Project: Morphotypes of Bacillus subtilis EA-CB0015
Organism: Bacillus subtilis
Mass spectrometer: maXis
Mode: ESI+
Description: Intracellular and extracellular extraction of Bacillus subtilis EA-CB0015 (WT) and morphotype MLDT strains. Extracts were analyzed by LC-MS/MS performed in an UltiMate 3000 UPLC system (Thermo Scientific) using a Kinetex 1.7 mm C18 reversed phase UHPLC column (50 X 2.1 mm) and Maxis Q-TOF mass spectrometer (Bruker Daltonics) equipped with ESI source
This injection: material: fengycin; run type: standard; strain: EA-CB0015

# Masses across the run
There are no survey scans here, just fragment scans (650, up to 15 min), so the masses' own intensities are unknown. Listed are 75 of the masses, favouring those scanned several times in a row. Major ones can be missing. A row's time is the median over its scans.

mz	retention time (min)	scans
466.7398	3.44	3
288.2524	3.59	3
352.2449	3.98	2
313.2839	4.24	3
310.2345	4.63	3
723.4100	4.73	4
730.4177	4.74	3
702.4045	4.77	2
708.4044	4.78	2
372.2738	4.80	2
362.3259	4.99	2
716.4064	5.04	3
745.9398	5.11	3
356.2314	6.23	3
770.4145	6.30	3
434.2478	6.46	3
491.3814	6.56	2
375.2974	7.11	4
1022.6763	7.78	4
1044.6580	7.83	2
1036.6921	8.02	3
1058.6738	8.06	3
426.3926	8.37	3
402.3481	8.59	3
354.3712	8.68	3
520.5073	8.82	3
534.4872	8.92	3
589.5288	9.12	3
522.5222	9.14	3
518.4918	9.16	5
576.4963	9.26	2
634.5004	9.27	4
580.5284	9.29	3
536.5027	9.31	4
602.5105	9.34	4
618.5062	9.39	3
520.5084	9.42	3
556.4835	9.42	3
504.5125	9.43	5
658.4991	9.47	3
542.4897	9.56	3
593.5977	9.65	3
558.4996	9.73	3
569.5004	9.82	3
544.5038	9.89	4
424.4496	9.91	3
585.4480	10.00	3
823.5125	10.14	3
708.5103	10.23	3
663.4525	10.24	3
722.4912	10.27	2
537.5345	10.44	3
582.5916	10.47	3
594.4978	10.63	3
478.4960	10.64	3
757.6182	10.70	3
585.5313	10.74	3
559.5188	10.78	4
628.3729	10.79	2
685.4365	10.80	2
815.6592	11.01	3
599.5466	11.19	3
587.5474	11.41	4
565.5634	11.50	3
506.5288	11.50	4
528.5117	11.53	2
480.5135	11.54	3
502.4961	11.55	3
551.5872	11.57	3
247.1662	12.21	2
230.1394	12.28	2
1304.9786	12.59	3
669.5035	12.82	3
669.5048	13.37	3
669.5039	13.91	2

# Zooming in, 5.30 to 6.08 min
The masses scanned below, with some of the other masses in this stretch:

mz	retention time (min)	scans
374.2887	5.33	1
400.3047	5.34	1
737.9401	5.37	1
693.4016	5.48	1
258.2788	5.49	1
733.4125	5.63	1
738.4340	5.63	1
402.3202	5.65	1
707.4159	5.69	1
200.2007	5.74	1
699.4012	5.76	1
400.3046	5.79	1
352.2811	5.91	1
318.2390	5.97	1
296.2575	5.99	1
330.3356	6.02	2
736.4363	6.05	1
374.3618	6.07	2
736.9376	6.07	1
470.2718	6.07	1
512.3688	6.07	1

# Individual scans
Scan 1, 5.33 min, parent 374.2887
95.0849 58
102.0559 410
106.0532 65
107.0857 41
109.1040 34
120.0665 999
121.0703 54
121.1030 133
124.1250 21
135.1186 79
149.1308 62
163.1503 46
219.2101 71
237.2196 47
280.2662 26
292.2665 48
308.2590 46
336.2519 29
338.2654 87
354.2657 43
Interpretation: Ion C20H40NO5+, likely [M+H]+ of C20H39NO5; structure open.
Peak assignments:
  95.0849: C7H11+
  102.0559: C4H8NO2+
  107.0857: C8H11+
  120.0665: C4H10NO3+
  121.1030: C9H13+
  135.1186: C10H15+
  292.2665: C19H34NO+
  308.2590: C19H34NO2+

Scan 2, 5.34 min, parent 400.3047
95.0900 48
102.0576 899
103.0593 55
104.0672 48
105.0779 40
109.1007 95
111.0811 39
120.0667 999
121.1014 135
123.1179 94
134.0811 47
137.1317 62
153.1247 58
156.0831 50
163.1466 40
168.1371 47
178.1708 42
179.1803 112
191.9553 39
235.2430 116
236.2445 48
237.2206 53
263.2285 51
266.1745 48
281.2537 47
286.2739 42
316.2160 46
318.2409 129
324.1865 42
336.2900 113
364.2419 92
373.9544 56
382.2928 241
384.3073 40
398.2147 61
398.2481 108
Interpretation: Ion C22H42NO5+, likely [M+H]+ of C22H41NO5; structure open.
Peak assignments:
  109.1007: C8H13+
  120.0667: C4H10NO3+
  121.1014: C9H13+
  123.1179: C9H15+
  134.0811: C5H12NO3+
  137.1317: C10H17+
  179.1803: C13H23+
  235.2430: C17H31+
  237.2206: C16H29O+
  286.2739: C17H36NO2+
  336.2900: C21H38NO2+
  382.2928: C22H40NO4+

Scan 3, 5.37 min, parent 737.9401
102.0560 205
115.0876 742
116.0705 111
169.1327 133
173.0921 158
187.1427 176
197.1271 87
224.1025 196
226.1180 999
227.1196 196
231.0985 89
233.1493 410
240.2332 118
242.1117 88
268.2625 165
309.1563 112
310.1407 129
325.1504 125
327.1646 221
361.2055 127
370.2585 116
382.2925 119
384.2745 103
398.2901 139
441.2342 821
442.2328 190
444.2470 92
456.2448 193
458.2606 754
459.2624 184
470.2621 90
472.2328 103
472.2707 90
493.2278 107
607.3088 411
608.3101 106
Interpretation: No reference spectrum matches. Formula: undetermined. By mass alone: 116.0705 C5H10NO2+, 115.0876 C5H11N2O+, 102.0560 C4H8NO2+.

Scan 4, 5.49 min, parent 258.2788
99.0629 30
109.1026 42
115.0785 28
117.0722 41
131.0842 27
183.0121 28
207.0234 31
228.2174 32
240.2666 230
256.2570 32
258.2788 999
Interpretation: Best ion formula, uncertain: C16H36NO+. A better scan would help confirm this.

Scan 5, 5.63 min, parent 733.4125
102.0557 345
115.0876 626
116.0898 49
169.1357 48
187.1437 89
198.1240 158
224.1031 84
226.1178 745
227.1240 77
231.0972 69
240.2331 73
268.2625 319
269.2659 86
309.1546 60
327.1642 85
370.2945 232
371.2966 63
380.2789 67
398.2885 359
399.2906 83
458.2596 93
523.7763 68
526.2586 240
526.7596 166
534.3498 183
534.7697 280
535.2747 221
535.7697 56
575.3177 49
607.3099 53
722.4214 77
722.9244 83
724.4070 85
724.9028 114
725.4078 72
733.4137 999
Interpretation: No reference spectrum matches. Formula: undetermined. By mass alone: 115.0876 C5H11N2O+, 102.0557 C4H8NO2+.

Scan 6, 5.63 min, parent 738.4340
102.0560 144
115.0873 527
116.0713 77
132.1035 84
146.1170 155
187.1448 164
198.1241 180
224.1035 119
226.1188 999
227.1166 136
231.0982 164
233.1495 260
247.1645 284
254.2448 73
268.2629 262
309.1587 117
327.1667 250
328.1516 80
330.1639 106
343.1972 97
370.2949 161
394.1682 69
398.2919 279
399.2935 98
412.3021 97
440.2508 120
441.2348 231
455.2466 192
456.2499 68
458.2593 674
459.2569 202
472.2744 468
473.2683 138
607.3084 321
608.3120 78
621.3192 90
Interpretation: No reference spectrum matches. Formula: undetermined. By mass alone: 132.1035 C6H14NO2+, 116.0713 C5H10NO2+, 115.0873 C5H11N2O+, 102.0560 C4H8NO2+.

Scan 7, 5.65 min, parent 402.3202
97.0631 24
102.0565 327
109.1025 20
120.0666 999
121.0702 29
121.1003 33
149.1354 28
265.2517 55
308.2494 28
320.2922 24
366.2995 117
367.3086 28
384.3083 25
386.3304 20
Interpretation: Level 3: related to FA 18:1 amide of threonine, with +H2O (+18.0106 Da). That gives C22H44NO5+. Likely change: water added: a hydrated form, or a less dehydrated ion of the same compound. The scaffold is a hypothesis.
Peak assignments:
  102.0565: C4H8NO2+
  109.1025: C8H13+
  120.0666: C4H10NO3+
  121.1003: C9H13+
  265.2517: C18H33O+
  366.2995: C22H40NO3+

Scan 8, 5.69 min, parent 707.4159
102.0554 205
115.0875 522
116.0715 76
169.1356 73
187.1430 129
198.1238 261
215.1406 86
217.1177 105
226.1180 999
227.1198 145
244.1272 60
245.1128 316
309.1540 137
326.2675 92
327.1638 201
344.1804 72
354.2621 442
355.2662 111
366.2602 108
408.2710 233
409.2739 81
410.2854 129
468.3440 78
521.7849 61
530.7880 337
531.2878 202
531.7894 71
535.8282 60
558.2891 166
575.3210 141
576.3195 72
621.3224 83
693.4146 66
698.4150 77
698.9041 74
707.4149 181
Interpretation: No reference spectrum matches. Formula: undetermined. By mass alone: 169.1356 C9H17N2O+, 116.0715 C5H10NO2+, 115.0875 C5H11N2O+, 102.0554 C4H8NO2+.

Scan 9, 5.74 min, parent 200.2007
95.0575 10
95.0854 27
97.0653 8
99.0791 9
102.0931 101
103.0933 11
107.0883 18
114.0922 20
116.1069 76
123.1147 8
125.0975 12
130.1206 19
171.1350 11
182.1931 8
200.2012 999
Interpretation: Ion C12H26NO+, likely [M+H]+ of C12H25NO; structure open.

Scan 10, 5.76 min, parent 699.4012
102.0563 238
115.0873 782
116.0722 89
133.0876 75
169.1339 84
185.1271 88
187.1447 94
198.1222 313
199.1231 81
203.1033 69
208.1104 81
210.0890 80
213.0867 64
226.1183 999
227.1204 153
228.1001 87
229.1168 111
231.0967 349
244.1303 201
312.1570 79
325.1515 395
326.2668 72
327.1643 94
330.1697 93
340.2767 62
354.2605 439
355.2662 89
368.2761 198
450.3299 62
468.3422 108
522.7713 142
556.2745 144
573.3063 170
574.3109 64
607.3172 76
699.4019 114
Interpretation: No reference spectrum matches. Formula: undetermined. By mass alone: 116.0722 C5H10NO2+, 115.0873 C5H11N2O+, 102.0563 C4H8NO2+.

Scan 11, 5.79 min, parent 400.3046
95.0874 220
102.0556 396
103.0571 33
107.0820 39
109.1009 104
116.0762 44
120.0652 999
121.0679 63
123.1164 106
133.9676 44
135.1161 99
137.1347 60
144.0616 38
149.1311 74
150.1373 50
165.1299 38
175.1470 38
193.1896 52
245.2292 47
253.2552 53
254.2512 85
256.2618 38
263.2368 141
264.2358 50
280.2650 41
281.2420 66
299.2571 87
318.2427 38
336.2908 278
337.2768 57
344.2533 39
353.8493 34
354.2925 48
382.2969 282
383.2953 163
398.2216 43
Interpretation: Ion C22H42NO5+, likely [M+H]+ of C22H41NO5; structure open.
Peak assignments:
  102.0556: C4H8NO2+
  109.1009: C8H13+
  120.0652: C4H10NO3+
  123.1164: C9H15+
  135.1161: C10H15+
  253.2552: C17H33O+
  263.2368: C18H31O+
  280.2650: C18H34NO+
  299.2571: C18H35O3+
  336.2908: C21H38NO2+
  337.2768: C21H37O3+
  382.2969: C22H40NO4+

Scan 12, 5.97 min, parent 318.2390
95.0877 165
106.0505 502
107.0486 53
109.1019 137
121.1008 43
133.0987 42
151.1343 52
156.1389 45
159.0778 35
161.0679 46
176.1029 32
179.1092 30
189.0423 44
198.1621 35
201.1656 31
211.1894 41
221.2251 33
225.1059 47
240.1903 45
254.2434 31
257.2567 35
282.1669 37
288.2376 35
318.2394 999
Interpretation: Best ion formula, uncertain: C18H33NNaO2+. This ion alone may not settle the call.

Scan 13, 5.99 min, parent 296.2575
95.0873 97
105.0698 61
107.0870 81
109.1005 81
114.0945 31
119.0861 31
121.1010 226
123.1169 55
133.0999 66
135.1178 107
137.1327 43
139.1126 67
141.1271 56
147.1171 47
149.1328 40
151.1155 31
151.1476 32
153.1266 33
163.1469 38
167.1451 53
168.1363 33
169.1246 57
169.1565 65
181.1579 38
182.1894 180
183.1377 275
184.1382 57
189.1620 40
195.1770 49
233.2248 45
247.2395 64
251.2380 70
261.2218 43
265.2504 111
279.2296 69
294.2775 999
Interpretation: Best ion formula, uncertain: C18H34NO2+.

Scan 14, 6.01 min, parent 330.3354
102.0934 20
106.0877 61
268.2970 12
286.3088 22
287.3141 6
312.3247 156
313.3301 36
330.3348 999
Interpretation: Ion formula C20H44NO2+; adduct and structure open.
Peak assignments:
  286.3088: C18H40NO+
  312.3247: C20H42NO+
  330.3348: C20H44NO2+ precursor

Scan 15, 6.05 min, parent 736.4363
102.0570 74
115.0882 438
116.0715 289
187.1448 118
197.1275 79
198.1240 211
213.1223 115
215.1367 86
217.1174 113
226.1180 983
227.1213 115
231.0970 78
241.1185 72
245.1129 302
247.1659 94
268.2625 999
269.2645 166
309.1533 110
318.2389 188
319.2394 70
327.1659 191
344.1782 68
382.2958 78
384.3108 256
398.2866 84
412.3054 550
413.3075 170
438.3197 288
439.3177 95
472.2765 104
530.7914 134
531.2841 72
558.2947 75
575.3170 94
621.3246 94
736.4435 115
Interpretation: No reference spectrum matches. Formula: undetermined. By mass alone: 116.0715 C5H10NO2+, 115.0882 C5H11N2O+.

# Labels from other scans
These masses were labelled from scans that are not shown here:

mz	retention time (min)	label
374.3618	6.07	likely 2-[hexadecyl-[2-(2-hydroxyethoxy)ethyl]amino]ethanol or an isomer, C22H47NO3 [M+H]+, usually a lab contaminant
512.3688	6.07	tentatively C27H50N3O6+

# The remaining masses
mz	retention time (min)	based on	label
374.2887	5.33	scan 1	probably C20H39NO5 [M+H]+
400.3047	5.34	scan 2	probably C22H41NO5 [M+H]+
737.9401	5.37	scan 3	unassigned
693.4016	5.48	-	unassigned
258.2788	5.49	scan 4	tentatively C16H36NO+
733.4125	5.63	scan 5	unassigned
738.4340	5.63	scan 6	unassigned
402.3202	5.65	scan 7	C22H44NO5+
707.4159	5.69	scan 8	unassigned
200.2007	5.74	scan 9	probably C12H25NO [M+H]+
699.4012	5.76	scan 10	unassigned
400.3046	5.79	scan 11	probably C22H41NO5 [M+H]+
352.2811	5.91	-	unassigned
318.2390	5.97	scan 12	tentatively C18H33NNaO2+
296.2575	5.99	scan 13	tentatively C18H34NO2+
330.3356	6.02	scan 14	C20H44NO2+
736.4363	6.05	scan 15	unassigned
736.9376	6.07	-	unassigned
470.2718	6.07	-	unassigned